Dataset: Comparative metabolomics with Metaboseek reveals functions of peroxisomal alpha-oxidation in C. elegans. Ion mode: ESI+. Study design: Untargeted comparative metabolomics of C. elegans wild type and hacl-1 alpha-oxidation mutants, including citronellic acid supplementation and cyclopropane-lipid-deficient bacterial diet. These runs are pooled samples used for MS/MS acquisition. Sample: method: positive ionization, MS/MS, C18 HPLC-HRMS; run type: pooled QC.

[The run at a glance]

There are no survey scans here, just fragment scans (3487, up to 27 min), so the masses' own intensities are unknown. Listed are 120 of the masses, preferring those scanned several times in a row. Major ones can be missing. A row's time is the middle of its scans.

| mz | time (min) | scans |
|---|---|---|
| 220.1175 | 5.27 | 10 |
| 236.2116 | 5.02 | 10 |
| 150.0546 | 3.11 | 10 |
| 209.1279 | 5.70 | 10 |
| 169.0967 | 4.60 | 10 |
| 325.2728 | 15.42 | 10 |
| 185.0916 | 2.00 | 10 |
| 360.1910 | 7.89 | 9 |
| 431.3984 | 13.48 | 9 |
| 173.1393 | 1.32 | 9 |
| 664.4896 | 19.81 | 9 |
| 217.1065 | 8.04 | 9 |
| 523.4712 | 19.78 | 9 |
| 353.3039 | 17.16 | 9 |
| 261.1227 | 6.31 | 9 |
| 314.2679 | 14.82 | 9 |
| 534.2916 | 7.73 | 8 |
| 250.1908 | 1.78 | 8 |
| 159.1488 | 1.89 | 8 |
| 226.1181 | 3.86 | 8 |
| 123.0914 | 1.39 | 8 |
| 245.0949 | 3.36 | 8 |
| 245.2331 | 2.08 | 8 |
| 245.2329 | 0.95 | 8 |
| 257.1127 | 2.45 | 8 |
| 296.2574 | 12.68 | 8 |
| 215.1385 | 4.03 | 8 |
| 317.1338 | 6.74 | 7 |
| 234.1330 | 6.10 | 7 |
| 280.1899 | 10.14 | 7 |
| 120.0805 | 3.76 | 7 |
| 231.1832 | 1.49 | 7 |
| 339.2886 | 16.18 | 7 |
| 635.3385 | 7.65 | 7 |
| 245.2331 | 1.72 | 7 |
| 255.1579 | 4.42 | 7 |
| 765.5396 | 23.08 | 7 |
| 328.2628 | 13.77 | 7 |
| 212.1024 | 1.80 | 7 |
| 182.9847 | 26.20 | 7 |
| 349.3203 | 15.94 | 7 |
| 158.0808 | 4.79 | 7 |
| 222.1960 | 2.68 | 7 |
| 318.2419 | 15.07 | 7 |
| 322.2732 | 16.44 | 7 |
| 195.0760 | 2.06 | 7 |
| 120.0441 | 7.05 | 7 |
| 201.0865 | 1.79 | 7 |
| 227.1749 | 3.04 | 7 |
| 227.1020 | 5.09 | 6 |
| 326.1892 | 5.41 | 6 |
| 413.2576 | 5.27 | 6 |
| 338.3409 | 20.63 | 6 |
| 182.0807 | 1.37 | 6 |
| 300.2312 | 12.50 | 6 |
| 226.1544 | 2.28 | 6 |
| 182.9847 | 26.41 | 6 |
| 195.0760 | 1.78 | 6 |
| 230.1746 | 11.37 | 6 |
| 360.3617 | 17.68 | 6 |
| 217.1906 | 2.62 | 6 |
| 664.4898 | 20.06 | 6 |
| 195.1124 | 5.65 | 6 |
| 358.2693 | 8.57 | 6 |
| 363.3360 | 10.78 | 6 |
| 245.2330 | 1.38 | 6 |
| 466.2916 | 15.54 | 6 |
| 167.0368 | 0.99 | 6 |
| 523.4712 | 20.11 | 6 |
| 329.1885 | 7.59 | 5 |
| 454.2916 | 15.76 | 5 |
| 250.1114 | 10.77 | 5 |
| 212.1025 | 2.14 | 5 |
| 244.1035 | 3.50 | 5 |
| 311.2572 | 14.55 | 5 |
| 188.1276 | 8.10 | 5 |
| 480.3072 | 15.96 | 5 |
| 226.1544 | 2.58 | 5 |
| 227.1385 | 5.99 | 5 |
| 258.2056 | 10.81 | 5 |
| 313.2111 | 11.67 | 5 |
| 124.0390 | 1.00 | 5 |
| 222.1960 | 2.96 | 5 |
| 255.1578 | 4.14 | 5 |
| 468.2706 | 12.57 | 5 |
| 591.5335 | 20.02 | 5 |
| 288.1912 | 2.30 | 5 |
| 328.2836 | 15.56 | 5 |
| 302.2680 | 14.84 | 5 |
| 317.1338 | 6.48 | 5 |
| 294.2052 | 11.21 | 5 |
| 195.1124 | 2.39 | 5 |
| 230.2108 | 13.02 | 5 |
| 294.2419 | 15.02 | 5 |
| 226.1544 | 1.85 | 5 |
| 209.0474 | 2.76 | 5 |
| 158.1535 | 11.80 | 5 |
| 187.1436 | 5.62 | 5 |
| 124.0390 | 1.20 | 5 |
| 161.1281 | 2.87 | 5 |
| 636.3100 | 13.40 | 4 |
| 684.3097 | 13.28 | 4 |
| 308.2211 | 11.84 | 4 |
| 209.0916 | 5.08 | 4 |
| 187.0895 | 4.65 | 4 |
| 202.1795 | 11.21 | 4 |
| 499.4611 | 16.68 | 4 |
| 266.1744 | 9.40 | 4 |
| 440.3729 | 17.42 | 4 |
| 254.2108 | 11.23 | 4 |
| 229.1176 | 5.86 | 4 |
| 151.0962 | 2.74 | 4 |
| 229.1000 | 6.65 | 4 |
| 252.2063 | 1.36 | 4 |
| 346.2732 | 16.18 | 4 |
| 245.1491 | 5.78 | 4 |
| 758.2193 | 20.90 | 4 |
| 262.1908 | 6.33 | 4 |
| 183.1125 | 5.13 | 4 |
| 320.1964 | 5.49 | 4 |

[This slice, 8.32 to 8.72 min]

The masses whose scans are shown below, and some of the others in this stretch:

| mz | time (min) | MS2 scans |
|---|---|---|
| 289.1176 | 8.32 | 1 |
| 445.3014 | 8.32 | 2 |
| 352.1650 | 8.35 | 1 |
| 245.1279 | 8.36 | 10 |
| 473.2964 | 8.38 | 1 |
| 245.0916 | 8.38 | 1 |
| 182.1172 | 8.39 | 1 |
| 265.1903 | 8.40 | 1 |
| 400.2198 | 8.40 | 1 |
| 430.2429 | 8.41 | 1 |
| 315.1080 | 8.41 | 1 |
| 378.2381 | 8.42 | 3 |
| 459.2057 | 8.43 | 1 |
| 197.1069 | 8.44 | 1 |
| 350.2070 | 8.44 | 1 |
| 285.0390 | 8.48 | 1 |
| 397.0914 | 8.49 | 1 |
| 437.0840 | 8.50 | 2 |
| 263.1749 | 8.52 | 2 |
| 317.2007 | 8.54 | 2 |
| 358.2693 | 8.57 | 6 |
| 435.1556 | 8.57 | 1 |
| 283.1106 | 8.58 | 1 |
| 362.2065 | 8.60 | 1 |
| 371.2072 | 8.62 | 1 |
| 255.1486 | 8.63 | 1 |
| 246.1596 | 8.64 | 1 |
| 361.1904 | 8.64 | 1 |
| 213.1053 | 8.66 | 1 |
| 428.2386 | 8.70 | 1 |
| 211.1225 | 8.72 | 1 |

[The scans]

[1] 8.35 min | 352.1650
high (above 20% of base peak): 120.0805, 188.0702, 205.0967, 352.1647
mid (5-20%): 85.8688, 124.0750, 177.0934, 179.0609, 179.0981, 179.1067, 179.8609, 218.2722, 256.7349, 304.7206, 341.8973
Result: Fragment formulas: 205.0967 C11H13N2O2+, 188.0702 C11H10NO2+, 179.1067 C11H15O2+, 179.0609 C12H7N2+, 124.0750 C7H10NO+, 120.0805 C8H10N+. H-phe-trp-oh, NC(Cc1ccccc1)C(=O)NC(Cc1c[nH]c2ccccc12)C(=O)O or a close isomer (C20H21N3O3, [M+H]+). Confidence 0.95. Class: Carboxylic acids and derivatives.

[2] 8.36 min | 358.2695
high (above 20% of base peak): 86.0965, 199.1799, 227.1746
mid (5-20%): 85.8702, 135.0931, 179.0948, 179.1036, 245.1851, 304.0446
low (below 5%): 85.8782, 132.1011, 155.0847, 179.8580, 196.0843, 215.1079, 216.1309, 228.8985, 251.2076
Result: Assigned product ions: 245.1851 C12H25N2O3+, 227.1746 C12H23N2O2+, 199.1799 C11H23N2O+, 86.0965 C5H12N+. Ion C18H36N3O4+, likely [M+H]+ of C18H35N3O4; structure open. Confidence 0.95.
Possible structures for C18H35N3O4 [M+H]+ (probability):
- Leu-leu-leu, CC(C)CC(N)C(=O)NC(CC(C)C)C(=O)NC(CC(C)C)C(=O)O: 0.15
- Ile-Ile-Ile, CCC(C)C(N)C(=O)NC(C(=O)NC(C(=O)O)C(C)CC)C(C)CC: 0.04
- something else: 0.81

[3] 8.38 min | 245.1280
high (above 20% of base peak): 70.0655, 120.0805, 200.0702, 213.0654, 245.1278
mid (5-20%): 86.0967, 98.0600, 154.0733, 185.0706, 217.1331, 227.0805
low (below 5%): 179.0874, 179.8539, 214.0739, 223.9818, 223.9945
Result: Fragments: 200.0702 C12H10NO2+, 120.0805 C8H10N+, 70.0655 C4H8N+. Composition C14H17N2O2+; not identified further. Confidence 0.99. Class: Carboxylic acids and derivatives.

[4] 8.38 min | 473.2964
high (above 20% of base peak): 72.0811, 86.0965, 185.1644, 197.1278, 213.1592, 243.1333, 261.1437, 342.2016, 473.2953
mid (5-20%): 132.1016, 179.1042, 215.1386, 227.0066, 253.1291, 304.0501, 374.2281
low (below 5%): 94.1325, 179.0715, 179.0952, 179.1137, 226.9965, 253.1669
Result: Assigned ions: 243.1333 C11H19N2O4+, 185.1644 C10H21N2O+, 86.0965 C5H12N+. Ion C22H41N4O7+, likely [M+H]+ of C22H40N4O7; structure open. Confidence 0.96.

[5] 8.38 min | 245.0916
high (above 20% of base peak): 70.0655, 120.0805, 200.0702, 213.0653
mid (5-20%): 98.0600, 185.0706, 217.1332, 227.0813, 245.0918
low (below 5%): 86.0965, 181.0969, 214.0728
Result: Assigned ions: 213.0653 C12H9N2O2+, 70.0655 C4H8N+. Ion formula probably C13H13N2O3+. Confidence 0.75.

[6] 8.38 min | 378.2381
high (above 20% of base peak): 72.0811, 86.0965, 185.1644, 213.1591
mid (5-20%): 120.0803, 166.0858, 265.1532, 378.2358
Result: Fragments: 213.1591 C11H21N2O2+, 185.1644 C10H21N2O+, 86.0965 C5H12N+, 72.0811 C4H10N+. Ion C20H32N3O4+, likely [M+H]+ of C20H31N3O4; structure open. Confidence 1.00. Class: Polypeptides.
Possible structures for C20H31N3O4 [M+H]+ (probability):
- Ile-Val-Phe, CCC(C)C(N)C(=O)NC(C(=O)NC(Cc1ccccc1)C(=O)O)C(C)C: 0.44
- Leu-Val-Phe, CC(C)CC(N)C(=O)NC(C(=O)NC(Cc1ccccc1)C(=O)O)C(C)C: 0.04
- Val-Ile-Phe, CCC(C)C(NC(=O)C(N)C(C)C)C(=O)NC(Cc1ccccc1)C(=O)O: 0.03
- something else: 0.49

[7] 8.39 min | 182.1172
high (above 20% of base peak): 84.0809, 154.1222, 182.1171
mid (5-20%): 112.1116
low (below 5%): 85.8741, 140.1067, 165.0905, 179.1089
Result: Assigned product ions: 165.0905 C10H13O2+, 154.1222 C9H16NO+, 140.1067 C8H14NO+, 112.1116 C7H14N+, 84.0809 C5H10N+. Composition C10H16NO2+; not identified further. Confidence 1.00.

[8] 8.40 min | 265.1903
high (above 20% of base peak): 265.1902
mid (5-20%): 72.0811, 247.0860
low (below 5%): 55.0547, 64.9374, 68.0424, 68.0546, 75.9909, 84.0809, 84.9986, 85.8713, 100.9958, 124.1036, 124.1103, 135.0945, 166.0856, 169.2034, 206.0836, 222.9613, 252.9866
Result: Ion formula probably C15H25N2O2+. Confidence 0.80.

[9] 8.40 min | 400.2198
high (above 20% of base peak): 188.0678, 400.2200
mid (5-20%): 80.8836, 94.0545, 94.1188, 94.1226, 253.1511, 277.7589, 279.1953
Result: Appears at about the same time as scan 6, and together they fit one molecule, C20H31N3O4, as [M+H]+ there and [M+Na]+ here. The ion is then C20H31N3NaO4+.

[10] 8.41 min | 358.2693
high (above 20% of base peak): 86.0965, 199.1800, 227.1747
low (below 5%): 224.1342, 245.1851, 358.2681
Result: Fragments: 227.1747 C12H23N2O2+, 199.1800 C11H23N2O+, 86.0965 C5H12N+. Ion C18H36N3O4+, likely [M+H]+ of C18H35N3O4; structure open. Confidence 0.98.
Possible structures for C18H35N3O4 [M+H]+ (probability):
- Leu-leu-leu, CC(C)CC(N)C(=O)NC(CC(C)C)C(=O)NC(CC(C)C)C(=O)O: 0.15
- Ile-Ile-Ile, CCC(C)C(N)C(=O)NC(C(=O)NC(C(=O)O)C(C)CC)C(C)CC: 0.04
- something else: 0.81

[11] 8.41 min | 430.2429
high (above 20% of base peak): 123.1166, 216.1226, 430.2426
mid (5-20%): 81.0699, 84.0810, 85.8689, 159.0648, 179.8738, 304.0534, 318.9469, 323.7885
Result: Fragments: 216.1226 C10H18NO4+, 123.1166 C9H15+. [M+H]+ of C21H35NO8, probably COC(=O)CCC(=O)OCCN1C(C)(C)CC(OC(=O)CCC(=O)OC)CC1(C)C. Confidence 0.74.
Possible structures for C21H35NO8 [M+H]+ (probability):
- COC(=O)CCC(=O)OCCN1C(C)(C)CC(OC(=O)CCC(=O)OC)CC1(C)C: 0.74
- something else: 0.26

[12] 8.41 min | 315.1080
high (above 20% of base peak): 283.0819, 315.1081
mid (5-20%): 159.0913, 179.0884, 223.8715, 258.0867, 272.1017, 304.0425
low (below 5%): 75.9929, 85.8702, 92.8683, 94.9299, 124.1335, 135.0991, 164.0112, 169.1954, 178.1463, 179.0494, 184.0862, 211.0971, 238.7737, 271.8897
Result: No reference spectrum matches. No confident formula. Neutral losses: CH4O to 283.0819, HNCO to 272.1017. By mass alone: 159.0913 C10H11N2+. Often a marker: 159.0913 (tryptophan immonium); isomers are possible.

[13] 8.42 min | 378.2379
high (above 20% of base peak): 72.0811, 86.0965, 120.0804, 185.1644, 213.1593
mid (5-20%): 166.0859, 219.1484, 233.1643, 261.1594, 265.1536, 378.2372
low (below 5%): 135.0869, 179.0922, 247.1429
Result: Assigned ions: 213.1593 C11H21N2O2+, 185.1644 C10H21N2O+, 86.0965 C5H12N+. Tentatively Ile-Val-Phe, CCC(C)C(N)C(=O)NC(C(=O)NC(Cc1ccccc1)C(=O)O)C(C)C or a related isomer (C20H31N3O4, [M+H]+). Confidence 0.52. Class: Polypeptides.
Possible structures for C20H31N3O4 [M+H]+ (probability):
- Ile-Val-Phe, CCC(C)C(N)C(=O)NC(C(=O)NC(Cc1ccccc1)C(=O)O)C(C)C: 0.13
- Leu-Val-Phe, CC(C)CC(N)C(=O)NC(C(=O)NC(Cc1ccccc1)C(=O)O)C(C)C: 0.10
- Val-Leu-Phe, CC(C)CC(NC(=O)C(N)C(C)C)C(=O)NC(Cc1ccccc1)C(=O)O: 0.07
- Val-Ile-Phe, CCC(C)C(NC(=O)C(N)C(C)C)C(=O)NC(Cc1ccccc1)C(=O)O: 0.06
- something else: 0.64

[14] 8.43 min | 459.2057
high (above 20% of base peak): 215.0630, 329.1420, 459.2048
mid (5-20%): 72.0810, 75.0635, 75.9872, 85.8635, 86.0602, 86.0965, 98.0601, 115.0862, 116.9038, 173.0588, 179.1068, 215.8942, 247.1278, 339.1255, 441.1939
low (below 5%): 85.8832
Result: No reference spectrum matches. No confident formula. By mass alone: 115.0862 C5H11N2O+, 98.0601 C5H8NO+, 86.0965 C5H12N+, 86.0602 C4H8NO+, 72.0810 C4H10N+.

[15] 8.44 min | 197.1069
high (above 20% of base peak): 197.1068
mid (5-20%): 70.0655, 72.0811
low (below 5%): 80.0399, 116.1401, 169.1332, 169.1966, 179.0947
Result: Ion C13H13N2+, likely [M+H]+ of C13H12N2; structure open.

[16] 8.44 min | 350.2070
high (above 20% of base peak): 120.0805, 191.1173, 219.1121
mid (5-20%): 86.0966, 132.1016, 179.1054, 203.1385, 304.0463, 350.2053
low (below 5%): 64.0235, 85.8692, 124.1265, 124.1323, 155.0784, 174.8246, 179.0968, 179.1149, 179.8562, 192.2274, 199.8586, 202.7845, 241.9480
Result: Assigned ions: 219.1121 C12H15N2O2+, 191.1173 C11H15N2O+, 120.0805 C8H10N+, 86.0966 C5H12N+. Ion C18H28N3O4+, likely [M+H]+ of C18H27N3O4; structure open. Confidence 0.94.
Possible structures for C18H27N3O4 [M+H]+ (probability):
- Ala-Phe-Leu, CC(C)CC(NC(=O)C(Cc1ccccc1)NC(=O)C(C)N)C(=O)O: 0.16
- Ala-Phe-Ile, CCC(C)C(NC(=O)C(Cc1ccccc1)NC(=O)C(C)N)C(=O)O: 0.12
- something else: 0.72

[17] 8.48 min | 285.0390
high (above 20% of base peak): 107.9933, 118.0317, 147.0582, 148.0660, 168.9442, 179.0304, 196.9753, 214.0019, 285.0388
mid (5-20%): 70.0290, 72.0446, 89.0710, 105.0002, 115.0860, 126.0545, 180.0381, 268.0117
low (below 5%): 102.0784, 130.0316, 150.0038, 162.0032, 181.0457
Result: Assigned product ions: 196.9753 C5H9O2S3+, 179.0304 C5H11N2OS2+, 168.9442 C3H5O2S3+, 147.0582 C5H11N2OS+, 118.0317 C4H8NOS+, 107.9933 C2H6NS2+. Ion formula probably C8H17N2O3S3+. Confidence 0.57.

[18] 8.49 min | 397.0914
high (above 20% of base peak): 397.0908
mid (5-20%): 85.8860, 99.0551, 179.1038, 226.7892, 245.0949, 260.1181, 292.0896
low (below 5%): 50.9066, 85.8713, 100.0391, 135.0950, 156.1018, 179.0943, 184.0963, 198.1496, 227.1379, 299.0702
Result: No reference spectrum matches. No confident formula. By mass alone: 156.1018 C8H14NO2+, 100.0391 C4H6NO2+, 99.0551 C4H7N2O+.

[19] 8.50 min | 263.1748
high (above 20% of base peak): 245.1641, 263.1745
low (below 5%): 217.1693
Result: Composition C15H23N2O2+; not identified further. Confidence 0.99.
Possible structures (probability):
- Oxysophocarpine, O=C1C=CCC2C3CCC[N+]4([O-])CCCC(CN12)C34 as [M+H]+: 0.12
- Tasimelteon, CCC(=O)NCC1CC1c1cccc2c1CCO2 as [M+NH4]+: 0.03
- something else: 0.85

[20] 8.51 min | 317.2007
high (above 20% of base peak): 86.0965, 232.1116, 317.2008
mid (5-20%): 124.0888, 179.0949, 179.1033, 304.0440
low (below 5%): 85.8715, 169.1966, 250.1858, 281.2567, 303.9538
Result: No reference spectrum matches. Candidate ion formulas, none certain: C22H25N2+, score 0.72. Top candidate: [M+H]+ of C22H24N2. Assuming C22H25N2+: fragment formulas: 232.1116 C17H14N+, 86.0965 C5H12N+.

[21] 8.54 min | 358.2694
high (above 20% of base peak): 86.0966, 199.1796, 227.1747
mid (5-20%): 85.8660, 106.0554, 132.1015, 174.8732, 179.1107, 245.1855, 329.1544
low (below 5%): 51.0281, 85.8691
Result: Fragment formulas: 227.1747 C12H23N2O2+, 199.1796 C11H23N2O+, 86.0966 C5H12N+. Ion C18H36N3O4+, likely [M+H]+ of C18H35N3O4; structure open. Confidence 0.96.
Possible structures for C18H35N3O4 [M+H]+ (probability):
- Leu-leu-leu, CC(C)CC(N)C(=O)NC(CC(C)C)C(=O)NC(CC(C)C)C(=O)O: 0.15
- Ile-Ile-Ile, CCC(C)C(N)C(=O)NC(C(=O)NC(C(=O)O)C(C)CC)C(C)CC: 0.04
- something else: 0.81

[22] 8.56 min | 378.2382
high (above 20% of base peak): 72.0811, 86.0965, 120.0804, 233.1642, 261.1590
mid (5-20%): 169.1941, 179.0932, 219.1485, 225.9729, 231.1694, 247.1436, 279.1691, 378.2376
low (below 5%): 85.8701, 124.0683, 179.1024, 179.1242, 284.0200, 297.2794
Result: Tentatively Ile-Val-Phe, CCC(C)C(N)C(=O)NC(C(=O)NC(Cc1ccccc1)C(=O)O)C(C)C or a related isomer (C20H31N3O4, [M+H]+). Confidence 0.52. Class: Polypeptides. A better scan would help confirm this.
Possible structures for C20H31N3O4 [M+H]+ (probability):
- Ile-Val-Phe, CCC(C)C(N)C(=O)NC(C(=O)NC(Cc1ccccc1)C(=O)O)C(C)C: 0.36
- Leu-Val-Phe, CC(C)CC(N)C(=O)NC(C(=O)NC(Cc1ccccc1)C(=O)O)C(C)C: 0.04
- something else: 0.60

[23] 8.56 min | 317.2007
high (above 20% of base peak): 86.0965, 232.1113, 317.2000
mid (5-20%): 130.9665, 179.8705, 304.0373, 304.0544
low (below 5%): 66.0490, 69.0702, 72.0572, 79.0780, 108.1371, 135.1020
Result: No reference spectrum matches. Candidate ion formulas, none certain: C22H25N2+, score 0.87. Assuming C22H25N2+: peaks explained: 232.1113 C17H14N+, 86.0965 C5H12N+, 69.0702 C5H9+.

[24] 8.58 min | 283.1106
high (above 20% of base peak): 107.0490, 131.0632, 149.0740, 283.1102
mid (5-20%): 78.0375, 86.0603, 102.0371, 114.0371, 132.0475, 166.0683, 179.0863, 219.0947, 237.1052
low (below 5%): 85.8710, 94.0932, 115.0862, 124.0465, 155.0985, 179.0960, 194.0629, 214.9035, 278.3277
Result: Assigned ions: 149.0740 C5H13N2OS+, 131.0632 C5H11N2S+, 107.0490 C7H7O+, 102.0371 C4H8NS+. Ion C13H19N2O3S+, likely [M+H]+ of C13H18N2O3S; structure open. Confidence 0.83.

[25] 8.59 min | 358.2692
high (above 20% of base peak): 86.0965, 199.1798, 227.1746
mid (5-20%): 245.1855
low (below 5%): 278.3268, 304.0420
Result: Assigned ions: 245.1855 C12H25N2O3+, 227.1746 C12H23N2O2+, 199.1798 C11H23N2O+, 86.0965 C5H12N+. Ion C18H36N3O4+, likely [M+H]+ of C18H35N3O4; structure open. Confidence 0.96.
Possible structures for C18H35N3O4 [M+H]+ (probability):
- Leu-leu-leu, CC(C)CC(N)C(=O)NC(CC(C)C)C(=O)NC(CC(C)C)C(=O)O: 0.15
- Ile-Ile-Ile, CCC(C)C(N)C(=O)NC(C(=O)NC(C(=O)O)C(C)CC)C(C)CC: 0.04
- something else: 0.81

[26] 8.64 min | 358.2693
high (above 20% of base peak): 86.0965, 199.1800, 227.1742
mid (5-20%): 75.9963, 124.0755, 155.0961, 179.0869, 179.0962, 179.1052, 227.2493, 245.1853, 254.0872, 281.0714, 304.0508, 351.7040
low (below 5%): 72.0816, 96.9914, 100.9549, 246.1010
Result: Assigned ions: 199.1800 C11H23N2O+, 86.0965 C5H12N+. Ion C18H36N3O4+, likely [M+H]+ of C18H35N3O4; structure open. Confidence 0.94.
Possible structures for C18H35N3O4 [M+H]+ (probability):
- Leu-leu-leu, CC(C)CC(N)C(=O)NC(CC(C)C)C(=O)NC(CC(C)C)C(=O)O: 0.15
- Ile-Ile-Ile, CCC(C)C(N)C(=O)NC(C(=O)NC(C(=O)O)C(C)CC)C(C)CC: 0.04
- something else: 0.81

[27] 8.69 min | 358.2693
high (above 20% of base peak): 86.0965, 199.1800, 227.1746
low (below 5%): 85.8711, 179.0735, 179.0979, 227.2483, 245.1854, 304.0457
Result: Ion C18H36N3O4+, likely [M+H]+ of C18H35N3O4; structure open. Confidence 0.95.
Possible structures for C18H35N3O4 [M+H]+ (probability):
- Leu-leu-leu, CC(C)CC(N)C(=O)NC(CC(C)C)C(=O)NC(CC(C)C)C(=O)O: 0.15
- Ile-Ile-Ile, CCC(C)C(N)C(=O)NC(C(=O)NC(C(=O)O)C(C)CC)C(C)CC: 0.04
- something else: 0.81

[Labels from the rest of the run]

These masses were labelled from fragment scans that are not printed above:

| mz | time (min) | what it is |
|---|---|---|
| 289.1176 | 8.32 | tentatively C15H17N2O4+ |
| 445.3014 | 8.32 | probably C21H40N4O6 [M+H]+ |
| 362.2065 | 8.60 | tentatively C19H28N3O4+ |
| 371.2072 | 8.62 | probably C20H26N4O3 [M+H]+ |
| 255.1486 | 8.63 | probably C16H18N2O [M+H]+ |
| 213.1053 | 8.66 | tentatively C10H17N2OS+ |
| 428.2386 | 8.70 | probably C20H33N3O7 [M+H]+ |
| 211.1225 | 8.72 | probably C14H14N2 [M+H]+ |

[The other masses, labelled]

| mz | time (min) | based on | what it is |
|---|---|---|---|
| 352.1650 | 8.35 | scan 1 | H-phe-trp-oh or an isomer, C20H21N3O3 [M+H]+ |
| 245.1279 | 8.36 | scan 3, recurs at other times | C14H17N2O2+ (perhaps background, or a peak's tail) |
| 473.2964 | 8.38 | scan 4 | probably C22H40N4O7 [M+H]+ |
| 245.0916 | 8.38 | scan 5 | tentatively C13H13N2O3+ |
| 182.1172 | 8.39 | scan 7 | C10H16NO2+ |
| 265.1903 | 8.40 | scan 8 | tentatively C15H25N2O2+ |
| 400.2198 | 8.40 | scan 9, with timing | probably [M+Na]+ of the molecule that gives 378.2381 (tentatively Ile-Val-Phe or an isomer) |
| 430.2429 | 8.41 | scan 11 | likely COC(=O)CCC(=O)OCCN1C(C)(C)CC(OC(=O)CCC(=O)OC)CC1(C)C, C21H35NO8 [M+H]+, usually a lab contaminant |
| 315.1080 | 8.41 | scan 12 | not assigned |
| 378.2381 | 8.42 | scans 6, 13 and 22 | tentatively Ile-Val-Phe or an isomer, C20H31N3O4 [M+H]+ |
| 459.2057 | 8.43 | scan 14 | not assigned |
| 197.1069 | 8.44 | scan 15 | probably C13H12N2 [M+H]+ |
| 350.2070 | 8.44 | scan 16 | probably C18H27N3O4 [M+H]+ |
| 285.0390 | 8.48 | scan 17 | tentatively C8H17N2O3S3+ |
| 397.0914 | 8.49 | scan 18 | not assigned |
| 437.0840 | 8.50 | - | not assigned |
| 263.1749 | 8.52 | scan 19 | C15H23N2O2+ |
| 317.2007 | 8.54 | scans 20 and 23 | not assigned |
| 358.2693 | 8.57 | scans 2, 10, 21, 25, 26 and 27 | probably C18H35N3O4 [M+H]+ |
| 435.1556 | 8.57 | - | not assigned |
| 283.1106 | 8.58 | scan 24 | probably C13H18N2O3S [M+H]+ |
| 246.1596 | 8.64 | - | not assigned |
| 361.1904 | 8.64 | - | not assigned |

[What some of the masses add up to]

- At 8.42 min, 2 masses probably come from one molecule, tentatively Ile-Val-Phe or an isomer (C20H31N3O4): 378.2381 [M+H]+ and 400.2198 [M+Na]+.